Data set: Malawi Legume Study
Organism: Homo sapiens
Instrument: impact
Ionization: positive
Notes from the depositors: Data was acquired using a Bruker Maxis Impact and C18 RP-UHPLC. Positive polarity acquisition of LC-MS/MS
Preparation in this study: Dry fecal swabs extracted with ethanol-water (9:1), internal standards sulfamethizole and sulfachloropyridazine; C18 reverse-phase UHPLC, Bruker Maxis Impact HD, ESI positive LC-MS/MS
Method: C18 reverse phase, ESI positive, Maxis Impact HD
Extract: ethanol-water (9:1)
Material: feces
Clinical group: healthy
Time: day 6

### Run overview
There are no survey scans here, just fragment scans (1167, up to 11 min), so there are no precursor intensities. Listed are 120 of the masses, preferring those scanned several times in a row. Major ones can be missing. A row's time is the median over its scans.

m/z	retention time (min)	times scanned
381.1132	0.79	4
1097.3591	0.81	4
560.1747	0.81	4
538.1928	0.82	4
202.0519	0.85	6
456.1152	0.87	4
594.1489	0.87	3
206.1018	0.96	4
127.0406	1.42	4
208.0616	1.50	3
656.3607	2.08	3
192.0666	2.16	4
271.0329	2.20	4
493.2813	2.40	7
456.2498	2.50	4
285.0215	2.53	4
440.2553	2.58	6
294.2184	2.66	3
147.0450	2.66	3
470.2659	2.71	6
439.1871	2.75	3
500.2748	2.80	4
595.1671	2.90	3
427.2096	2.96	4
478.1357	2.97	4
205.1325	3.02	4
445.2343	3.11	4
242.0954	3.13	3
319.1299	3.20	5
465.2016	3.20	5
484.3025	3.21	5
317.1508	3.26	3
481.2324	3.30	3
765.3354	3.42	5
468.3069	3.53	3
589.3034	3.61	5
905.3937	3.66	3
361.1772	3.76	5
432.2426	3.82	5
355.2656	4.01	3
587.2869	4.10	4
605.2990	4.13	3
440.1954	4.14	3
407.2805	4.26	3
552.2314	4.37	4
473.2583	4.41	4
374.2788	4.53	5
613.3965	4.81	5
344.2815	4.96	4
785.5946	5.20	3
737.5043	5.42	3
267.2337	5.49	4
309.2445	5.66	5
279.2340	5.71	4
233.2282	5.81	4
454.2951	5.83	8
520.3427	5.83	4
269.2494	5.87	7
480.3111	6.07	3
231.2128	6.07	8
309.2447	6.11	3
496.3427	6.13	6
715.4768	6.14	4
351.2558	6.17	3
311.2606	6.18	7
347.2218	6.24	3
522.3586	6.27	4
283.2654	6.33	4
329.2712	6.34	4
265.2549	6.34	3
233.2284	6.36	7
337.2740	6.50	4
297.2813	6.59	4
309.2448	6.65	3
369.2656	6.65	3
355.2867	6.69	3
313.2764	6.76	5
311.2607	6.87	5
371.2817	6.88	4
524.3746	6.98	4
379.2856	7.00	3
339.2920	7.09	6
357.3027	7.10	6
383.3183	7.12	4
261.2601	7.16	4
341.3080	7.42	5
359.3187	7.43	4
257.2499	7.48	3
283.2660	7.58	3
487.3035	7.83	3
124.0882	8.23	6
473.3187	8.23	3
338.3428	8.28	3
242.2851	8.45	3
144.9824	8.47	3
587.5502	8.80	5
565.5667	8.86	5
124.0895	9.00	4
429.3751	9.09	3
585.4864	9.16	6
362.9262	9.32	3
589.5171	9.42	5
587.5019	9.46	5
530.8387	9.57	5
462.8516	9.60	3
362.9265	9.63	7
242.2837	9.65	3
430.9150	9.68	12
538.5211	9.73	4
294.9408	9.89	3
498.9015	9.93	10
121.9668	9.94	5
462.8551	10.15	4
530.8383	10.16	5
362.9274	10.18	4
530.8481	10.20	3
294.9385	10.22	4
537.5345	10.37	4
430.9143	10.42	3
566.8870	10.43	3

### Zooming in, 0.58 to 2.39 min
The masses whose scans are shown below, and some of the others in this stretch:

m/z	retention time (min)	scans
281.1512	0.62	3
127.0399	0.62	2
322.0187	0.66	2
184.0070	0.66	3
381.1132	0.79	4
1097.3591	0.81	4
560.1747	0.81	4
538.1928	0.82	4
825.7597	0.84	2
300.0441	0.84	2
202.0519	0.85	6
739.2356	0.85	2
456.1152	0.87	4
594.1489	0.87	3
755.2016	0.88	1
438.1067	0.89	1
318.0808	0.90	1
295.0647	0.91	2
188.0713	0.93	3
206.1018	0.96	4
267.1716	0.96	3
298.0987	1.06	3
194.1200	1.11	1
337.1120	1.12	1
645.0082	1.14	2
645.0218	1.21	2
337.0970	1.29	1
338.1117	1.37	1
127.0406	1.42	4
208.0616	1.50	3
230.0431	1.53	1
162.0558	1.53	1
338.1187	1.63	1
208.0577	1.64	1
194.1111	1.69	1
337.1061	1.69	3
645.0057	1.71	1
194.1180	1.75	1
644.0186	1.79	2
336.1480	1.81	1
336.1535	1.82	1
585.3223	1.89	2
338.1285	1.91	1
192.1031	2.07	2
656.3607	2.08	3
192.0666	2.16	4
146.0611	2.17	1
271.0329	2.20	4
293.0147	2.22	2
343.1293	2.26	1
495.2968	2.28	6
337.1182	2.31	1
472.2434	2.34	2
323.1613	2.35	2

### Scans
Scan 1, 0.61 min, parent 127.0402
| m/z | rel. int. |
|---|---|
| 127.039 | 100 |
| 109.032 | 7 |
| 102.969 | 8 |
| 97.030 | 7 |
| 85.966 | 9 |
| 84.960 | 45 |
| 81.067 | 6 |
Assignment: Tentative composition C6H7O3+.

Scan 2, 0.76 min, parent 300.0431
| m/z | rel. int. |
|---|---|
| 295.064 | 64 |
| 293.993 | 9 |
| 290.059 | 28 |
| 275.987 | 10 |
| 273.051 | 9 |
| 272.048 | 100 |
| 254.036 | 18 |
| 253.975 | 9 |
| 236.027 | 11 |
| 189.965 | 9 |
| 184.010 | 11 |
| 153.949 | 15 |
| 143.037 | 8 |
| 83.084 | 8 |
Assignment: Losses from the precursor: CO to 272.048, CH2O2 + H2O to 236.027.

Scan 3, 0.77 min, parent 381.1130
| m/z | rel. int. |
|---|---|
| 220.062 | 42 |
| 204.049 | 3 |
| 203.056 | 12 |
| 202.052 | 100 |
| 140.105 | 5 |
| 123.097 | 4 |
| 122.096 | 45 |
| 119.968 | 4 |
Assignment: The ion is C12H26N2NaO6S2+.
Annotated peaks:
- 122.096 C6H13NNa+
- 140.105 C6H15NNaO+
- 220.062 C6H15NNaO4S+

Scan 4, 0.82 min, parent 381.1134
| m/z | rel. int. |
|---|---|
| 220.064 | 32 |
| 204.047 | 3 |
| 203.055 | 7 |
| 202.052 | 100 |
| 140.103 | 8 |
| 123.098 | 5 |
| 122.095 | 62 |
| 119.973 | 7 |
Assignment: The ion is C12H26N2NaO6S2+. Likely class: Organic sulfuric acids and derivatives.
Annotated peaks:
- 122.095 C6H13NNa+

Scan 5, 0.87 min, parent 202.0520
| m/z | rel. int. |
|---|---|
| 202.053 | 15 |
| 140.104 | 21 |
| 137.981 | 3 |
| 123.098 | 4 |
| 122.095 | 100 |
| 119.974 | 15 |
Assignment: [M+Na]+ of C6H13NO3S; best candidate, uncertain: Cyclamate, O=S(=O)(O)NC1CCCCC1. Likely class: Organic sulfuric acids and derivatives. A better scan would help confirm this.
Ranked candidates for C6H13NO3S [M+Na]+:
- Cyclamate, O=S(=O)(O)NC1CCCCC1: 59%
- other: 41%
Annotated peaks:
- 122.095 C6H13NNa+
- 202.053 C6H13NNaO3S+ (precursor)

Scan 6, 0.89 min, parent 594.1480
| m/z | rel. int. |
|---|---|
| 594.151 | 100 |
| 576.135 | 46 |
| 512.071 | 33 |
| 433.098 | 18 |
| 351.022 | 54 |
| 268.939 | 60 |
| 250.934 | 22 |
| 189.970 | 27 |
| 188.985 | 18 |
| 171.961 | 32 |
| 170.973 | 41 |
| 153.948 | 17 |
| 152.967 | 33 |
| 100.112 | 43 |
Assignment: Low-mass fragments fit 100.112 C6H14N+.

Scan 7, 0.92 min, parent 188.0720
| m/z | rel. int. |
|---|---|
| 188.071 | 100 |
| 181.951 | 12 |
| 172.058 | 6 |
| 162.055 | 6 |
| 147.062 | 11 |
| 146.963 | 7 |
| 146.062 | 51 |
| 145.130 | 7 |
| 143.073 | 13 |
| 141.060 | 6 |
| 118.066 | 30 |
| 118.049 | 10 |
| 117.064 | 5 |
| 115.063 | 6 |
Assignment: The ion is C11H10NO2+.
Annotated peaks:
- 118.066 C8H8N+
- 143.073 C10H9N+•
- 146.062 C9H8NO+
- 162.055 C9H8NO2+
- 188.071 C11H10NO2+ (precursor)

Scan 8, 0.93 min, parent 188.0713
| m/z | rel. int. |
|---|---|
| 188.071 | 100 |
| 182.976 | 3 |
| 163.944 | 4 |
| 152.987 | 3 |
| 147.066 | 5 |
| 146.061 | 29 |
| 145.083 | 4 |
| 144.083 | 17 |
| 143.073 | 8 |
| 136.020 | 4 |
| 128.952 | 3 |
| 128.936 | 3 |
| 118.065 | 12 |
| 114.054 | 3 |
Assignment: The ion is C11H10NO2+.
Annotated peaks:
- 118.065 C8H8N+
- 144.083 C10H10N+
- 146.061 C9H8NO+
- 188.071 C11H10NO2+ (precursor)

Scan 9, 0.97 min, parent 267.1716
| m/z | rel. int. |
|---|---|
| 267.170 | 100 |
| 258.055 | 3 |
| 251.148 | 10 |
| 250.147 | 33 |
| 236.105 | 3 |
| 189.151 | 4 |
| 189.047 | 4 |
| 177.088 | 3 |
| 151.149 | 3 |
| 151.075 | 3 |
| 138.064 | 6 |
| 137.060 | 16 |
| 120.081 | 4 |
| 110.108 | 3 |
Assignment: Tentative composition C14H23N2O3+.
Ranked candidates for C14H22N2O3 [M+H]+:
- COc1cc(CCC(=O)NCCCCN)ccc1O: 10%
- other: 90%
Annotated peaks:
- 120.081 C8H10N+
- 137.060 C8H9O2+
- 151.149 C11H19+
- 189.151 C10H21O3+
- 250.147 C14H20NO3+
- 267.170 C14H23N2O3+ (precursor)

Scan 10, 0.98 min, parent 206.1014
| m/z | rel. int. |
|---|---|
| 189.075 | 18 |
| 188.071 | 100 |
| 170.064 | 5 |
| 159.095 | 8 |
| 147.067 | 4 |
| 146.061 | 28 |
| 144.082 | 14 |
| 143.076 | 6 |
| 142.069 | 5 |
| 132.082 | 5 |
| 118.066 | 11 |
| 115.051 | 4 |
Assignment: Low-mass fragments fit 144.082 C10H10N+, 118.066 C8H8N+.

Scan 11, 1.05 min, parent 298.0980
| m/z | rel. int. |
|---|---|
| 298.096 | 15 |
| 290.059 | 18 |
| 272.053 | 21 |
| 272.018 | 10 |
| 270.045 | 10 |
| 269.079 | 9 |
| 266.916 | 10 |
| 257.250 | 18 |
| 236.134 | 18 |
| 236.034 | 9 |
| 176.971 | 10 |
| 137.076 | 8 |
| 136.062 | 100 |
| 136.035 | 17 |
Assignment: Tentative composition C11H16N5O3S+.
Ranked candidates for C11H15N5O3S [M+H]+:
- 5'-methylthioadenosine, CSCC1OC(n2cnc3c(N)ncnc32)C(O)C1O: 10%
- CC1(n2cnc3c(N)ncnc32)OC(CO)C(O)C1S: 6%
- other: 84%
Annotated peaks:
- 136.035 C8H8S+•
- 136.062 C5H6N5+
- 298.096 C11H16N5O3S+ (precursor)

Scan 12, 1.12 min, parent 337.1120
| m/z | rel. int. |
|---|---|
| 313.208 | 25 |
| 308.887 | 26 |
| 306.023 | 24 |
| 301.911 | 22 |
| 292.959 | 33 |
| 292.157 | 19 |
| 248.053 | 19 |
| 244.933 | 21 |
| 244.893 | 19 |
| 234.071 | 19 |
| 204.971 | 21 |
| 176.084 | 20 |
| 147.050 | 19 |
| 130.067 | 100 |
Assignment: Low-mass fragments fit 130.067 C9H8N+.

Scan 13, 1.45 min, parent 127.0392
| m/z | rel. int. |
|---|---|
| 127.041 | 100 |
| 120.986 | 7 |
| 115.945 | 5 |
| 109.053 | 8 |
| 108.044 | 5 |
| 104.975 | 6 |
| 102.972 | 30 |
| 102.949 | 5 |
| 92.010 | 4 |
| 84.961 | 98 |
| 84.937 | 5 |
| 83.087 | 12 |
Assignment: Reads as inorganic or metal-containing ion.

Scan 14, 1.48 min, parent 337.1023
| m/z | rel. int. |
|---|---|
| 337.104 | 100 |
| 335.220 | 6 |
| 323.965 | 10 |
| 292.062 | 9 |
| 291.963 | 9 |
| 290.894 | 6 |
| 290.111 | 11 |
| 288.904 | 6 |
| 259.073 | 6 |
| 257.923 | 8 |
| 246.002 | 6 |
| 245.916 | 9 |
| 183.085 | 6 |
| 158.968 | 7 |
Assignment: Tentative composition C19H17N2O2S+. A better scan would help confirm this.

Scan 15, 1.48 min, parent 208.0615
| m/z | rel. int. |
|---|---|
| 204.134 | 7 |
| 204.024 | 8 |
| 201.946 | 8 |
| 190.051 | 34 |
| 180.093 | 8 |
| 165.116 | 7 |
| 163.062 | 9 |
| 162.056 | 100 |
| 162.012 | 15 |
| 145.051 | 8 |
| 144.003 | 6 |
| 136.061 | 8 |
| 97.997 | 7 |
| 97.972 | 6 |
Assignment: C10H10NO4+; most likely C10H9NO4 as [M+H]+. No structure assigned.
Ranked candidates for C10H9NO4 [M+H]+:
- 6-methoxy-7-nitro-2,3-dihydroinden-1-one, COc1ccc2c(c1[N+](=O)[O-])C(=O)CC2: 6%
- 2-methyl-5,6-dioxo-1,3-dihydroindole-2-carboxylic acid, CC1(C(=O)O)CC2=CC(=O)C(=O)C=C2N1: 5%
- 2-(4-oxo-5H-furo[3,2-c]pyridin-7-yl)propanoic acid, CC(C(=O)O)c1c[nH]c(=O)c2ccoc12: 5%
- other: 84%
Annotated peaks:
- 162.056 C9H8NO2+
- 190.051 C10H8NO3+

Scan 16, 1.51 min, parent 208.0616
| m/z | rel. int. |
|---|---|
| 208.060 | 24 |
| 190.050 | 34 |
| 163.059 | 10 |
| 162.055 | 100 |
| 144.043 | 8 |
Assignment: C10H10NO4+; most likely C10H9NO4 as [M+H]+. No structure assigned.
Ranked candidates for C10H9NO4 [M+H]+:
- 2-(6-hydroxy-2-oxo-1,3-dihydroindol-3-yl)acetic acid, O=C(O)CC1C(=O)Nc2cc(O)ccc21: 8%
- 2-(7-hydroxy-2-oxo-1,3-dihydroindol-3-yl)acetic acid, O=C(O)CC1C(=O)Nc2c(O)cccc21: 7%
- 2-(5-hydroxy-2-oxo-1,3-dihydroindol-3-yl)acetic acid, O=C(O)CC1C(=O)Nc2ccc(O)cc21 (in silico): 5%
- other: 80%
Annotated peaks:
- 162.055 C9H8NO2+
- 190.050 C10H8NO3+
- 208.060 C10H10NO4+ (precursor)

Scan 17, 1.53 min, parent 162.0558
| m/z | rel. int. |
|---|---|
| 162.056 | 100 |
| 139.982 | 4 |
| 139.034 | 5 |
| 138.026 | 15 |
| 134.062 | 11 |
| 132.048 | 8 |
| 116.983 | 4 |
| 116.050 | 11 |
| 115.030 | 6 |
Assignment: The ion is C9H8NO2+. May be an in-source fragment.

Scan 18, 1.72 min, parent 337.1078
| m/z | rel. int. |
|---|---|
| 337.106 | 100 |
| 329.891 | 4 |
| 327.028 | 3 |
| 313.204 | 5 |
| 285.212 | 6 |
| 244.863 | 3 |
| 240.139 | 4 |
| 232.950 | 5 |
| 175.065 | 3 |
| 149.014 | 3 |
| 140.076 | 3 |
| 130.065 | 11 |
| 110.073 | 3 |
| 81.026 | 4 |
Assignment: Tentative composition C18H18NaO5+. Another ion of the same compound would help confirm this.

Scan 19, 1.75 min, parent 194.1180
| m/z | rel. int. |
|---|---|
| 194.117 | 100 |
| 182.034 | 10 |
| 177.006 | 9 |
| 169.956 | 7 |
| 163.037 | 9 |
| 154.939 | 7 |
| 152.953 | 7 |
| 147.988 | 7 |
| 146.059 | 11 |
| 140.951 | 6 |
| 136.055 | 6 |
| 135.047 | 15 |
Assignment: Tentative composition C11H16NO2+.

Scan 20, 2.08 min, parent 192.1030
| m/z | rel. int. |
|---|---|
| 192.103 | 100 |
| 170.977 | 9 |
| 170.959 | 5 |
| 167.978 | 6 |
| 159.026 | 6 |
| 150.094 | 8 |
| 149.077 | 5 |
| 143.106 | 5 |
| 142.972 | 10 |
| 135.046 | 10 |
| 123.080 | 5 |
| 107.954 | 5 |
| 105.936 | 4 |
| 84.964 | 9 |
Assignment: Tentative composition C11H14NO2+. A better scan would help confirm this.

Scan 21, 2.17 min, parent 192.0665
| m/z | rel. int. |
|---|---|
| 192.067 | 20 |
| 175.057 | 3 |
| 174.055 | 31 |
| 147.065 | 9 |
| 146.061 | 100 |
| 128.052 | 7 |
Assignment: [M+H]+ of C10H9NO3; best candidate, uncertain: (2-oxo-2,3-dihydro-1H-indol-3-yl)acetic acid, O=C(O)CC1C(O)=Nc2ccccc21. A better scan would help confirm this.
Ranked candidates for C10H9NO3 [M+H]+:
- (2-oxo-2,3-dihydro-1H-indol-3-yl)acetic acid, O=C(O)CC1C(O)=Nc2ccccc21: 57%
- 5-hydroxyindole-3-acetic acid, O=C(O)Cc1c[nH]c2ccc(O)cc12: 4%
- other: 39%
Annotated peaks:
- 146.061 C9H8NO+
- 174.055 C10H8NO2+
- 192.067 C10H10NO3+ (precursor)

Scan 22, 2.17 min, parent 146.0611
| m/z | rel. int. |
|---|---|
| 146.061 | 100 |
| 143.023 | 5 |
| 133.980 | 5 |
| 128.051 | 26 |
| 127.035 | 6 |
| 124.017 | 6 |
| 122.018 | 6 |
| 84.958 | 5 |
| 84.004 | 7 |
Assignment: Tentative composition C9H8NO+.

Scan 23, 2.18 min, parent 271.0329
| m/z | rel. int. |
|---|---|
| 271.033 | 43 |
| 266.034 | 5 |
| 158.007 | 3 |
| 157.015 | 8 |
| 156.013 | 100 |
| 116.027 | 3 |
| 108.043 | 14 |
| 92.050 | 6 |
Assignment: C9H10N4O2S2, [M+H]+: sulfamethizole or an isomer (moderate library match). Cc1nnc(NS(=O)(=O)c2ccc(N)cc2)s1.
Annotated peaks:
- 92.050 C6H6N+
- 108.043 C4H4N4+•
- 156.013 C6H6NO2S+
- 271.033 C9H11N4O2S2+ (precursor)

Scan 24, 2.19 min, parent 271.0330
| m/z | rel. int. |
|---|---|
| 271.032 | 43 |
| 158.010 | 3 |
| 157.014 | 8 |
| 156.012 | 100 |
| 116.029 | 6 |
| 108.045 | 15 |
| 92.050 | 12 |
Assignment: Neutral formula C9H10N4O2S2 ([M+H]+); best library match sulfamethizole, SMILES Cc1nnc(NS(=O)(=O)c2ccc(N)cc2)s1. No standard was run, so an isomer is possible.
Annotated peaks:
- 92.050 C6H6N+ (*c1ccc(N)cc1)
- 108.045 C6H6NO+
- 116.029 C3H6N3S+
- 156.012 C6H6NO2S+ (*S(=O)(=O)c1ccc(N)cc1)
- 158.010 C6H8NS2+
- 271.032 C9H11N4O2S2+ (precursor)

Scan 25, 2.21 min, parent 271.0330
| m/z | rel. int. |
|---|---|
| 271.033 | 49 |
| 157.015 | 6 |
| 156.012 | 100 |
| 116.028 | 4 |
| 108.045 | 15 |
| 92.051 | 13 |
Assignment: C9H10N4O2S2, seen as [M+H]+. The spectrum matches sulfamethizole, Cc1nnc(NS(=O)(=O)c2ccc(N)cc2)s1 (MSI level 2). Compound class: Benzenoids > Benzene and substituted derivatives.
Annotated peaks:
- 92.051 C6H6N+ (*c1ccc(N)cc1)
- 108.045 C6H6NO+
- 116.028 C3H6N3S+
- 156.012 C6H6NO2S+ (*S(=O)(=O)c1ccc(N)cc1)
- 271.033 C9H11N4O2S2+ (precursor)

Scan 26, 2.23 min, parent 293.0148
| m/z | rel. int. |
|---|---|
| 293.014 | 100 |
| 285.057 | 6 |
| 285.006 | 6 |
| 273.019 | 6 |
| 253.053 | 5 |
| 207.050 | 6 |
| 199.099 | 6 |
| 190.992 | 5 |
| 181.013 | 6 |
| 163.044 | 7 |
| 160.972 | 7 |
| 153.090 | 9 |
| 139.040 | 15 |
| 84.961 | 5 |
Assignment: Elutes with scan 24, and the two masses fit one molecule, C9H10N4O2S2, as [M+H]+ there and [M+Na]+ here. That would make the ion C9H10N4NaO2S2+.

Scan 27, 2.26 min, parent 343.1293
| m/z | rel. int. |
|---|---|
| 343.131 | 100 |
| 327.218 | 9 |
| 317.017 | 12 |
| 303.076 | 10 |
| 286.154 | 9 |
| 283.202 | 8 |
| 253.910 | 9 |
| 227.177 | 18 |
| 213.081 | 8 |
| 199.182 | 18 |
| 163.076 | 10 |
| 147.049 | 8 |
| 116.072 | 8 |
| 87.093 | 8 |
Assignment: Tentative composition C18H19N2O5+. A better scan would help confirm this.

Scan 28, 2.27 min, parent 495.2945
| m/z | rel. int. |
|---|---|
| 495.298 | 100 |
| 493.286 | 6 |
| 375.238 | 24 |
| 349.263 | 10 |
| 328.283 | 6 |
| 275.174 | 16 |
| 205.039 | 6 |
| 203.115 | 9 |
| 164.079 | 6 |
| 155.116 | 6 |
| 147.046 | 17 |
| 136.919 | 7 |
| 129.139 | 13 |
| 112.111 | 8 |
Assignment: Tentative composition C28H39N4O4+. A better scan would help confirm this.

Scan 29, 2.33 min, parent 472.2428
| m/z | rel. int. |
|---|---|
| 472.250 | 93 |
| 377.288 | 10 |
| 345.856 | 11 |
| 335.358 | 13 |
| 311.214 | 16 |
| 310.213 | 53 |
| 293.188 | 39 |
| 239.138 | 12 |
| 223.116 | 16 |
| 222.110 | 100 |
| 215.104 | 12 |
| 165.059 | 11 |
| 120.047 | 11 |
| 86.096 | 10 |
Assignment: [M+H]+ of C25H33N3O6; best candidate, uncertain: O=C(C=Cc1ccc(O)c(O)c1)NCCCCNCCCNC(=O)CCc1ccc(O)c(O)c1. A better scan would help confirm this.
Ranked candidates for C25H33N3O6 [M+H]+:
- O=C(C=Cc1ccc(O)c(O)c1)NCCCCNCCCNC(=O)CCc1ccc(O)c(O)c1: 53%
- other: 47%
Annotated peaks:
- 86.096 C5H12N+
- 165.059 C12H7N+•
- 215.104 C9H15N2O4+
- 222.110 C7H16N3O5+
- 293.188 C16H25N2O3+
- 310.213 C16H28N3O3+
- 472.250 C25H34N3O6+ (precursor)

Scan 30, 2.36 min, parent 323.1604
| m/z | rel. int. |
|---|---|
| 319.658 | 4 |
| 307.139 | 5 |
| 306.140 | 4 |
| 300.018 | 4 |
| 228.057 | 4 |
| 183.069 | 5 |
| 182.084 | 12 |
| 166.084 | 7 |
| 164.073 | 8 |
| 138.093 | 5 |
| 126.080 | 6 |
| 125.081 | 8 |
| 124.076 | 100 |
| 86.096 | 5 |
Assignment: Tentative composition C16H23N2O5+. A better scan would help confirm this.
Annotated peaks:
- 124.076 C7H10NO+
- 138.093 C8H12NO+
- 164.073 C9H10NO2+
- 182.084 C9H12NO3+

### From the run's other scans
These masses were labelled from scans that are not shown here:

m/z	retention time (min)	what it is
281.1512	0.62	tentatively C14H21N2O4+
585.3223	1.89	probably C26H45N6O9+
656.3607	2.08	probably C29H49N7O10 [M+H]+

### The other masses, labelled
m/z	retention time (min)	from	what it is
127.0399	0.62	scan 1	tentatively C6H7O3+
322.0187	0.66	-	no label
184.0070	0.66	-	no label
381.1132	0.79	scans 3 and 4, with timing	probably [2M+Na]+ of the molecule that gives 202.0519 (tentatively Cyclamate)
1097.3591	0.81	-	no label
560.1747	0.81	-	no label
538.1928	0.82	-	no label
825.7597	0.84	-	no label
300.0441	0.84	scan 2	no label
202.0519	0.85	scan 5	tentatively Cyclamate, C6H13NO3S [M+Na]+
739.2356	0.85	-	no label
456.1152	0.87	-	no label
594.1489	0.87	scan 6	no label
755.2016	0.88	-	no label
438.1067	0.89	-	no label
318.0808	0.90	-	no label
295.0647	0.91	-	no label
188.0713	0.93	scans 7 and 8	C11H10NO2+
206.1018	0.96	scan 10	no label
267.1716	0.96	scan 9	tentatively C14H23N2O3+
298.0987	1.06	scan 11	tentatively C11H16N5O3S+
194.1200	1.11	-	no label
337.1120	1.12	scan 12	no label
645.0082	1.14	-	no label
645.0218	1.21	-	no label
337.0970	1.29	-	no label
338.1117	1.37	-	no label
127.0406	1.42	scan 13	probably an inorganic or metal-containing ion
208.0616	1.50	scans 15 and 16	probably C10H9NO4 [M+H]+
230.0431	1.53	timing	probably [M+Na]+ of the molecule that gives 208.0616 (C10H9NO4)
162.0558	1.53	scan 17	probably C9H8NO2+
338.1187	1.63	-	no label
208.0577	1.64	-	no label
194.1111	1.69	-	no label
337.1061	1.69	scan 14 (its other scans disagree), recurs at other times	tentatively C19H17N2O2S+ (perhaps background, or a peak's tail)
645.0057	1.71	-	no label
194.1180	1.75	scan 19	tentatively C11H16NO2+
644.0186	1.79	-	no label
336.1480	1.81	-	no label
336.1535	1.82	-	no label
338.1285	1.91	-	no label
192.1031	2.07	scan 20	tentatively C11H14NO2+
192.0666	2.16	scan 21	tentatively (2-oxo-2,3-dihydro-1H-indol-3-yl)acetic acid, C10H9NO3 [M+H]+
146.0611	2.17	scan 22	tentatively C9H8NO+
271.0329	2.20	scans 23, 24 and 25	putatively sulfamethizole, C9H10N4O2S2 [M+H]+, often an added standard
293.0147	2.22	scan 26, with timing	probably [M+Na]+ of the molecule that gives 271.0329 (putatively sulfamethizole), often an added standard
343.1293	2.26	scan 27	tentatively C18H19N2O5+
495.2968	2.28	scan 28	tentatively C28H39N4O4+
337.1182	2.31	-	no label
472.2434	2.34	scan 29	tentatively O=C(C=Cc1ccc(O)c(O)c1)NCCCCNCCCNC(=O)CCc1ccc(O)c(O)c1, C25H33N3O6 [M+H]+
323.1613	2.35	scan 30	tentatively C16H23N2O5+

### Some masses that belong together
- At 0.85 min, 2 masses probably come from one molecule, tentatively Cyclamate (C6H13NO3S): 202.0519 [M+Na]+ and 381.1132 [2M+Na]+.
- At 1.50 min, 2 masses probably come from one molecule, C10H9NO4: 208.0616 [M+H]+ and 230.0431 [M+Na]+.
- At 2.20 min, 2 masses probably come from one molecule, putatively sulfamethizole (C9H10N4O2S2), often an added standard: 271.0329 [M+H]+ and 293.0147 [M+Na]+.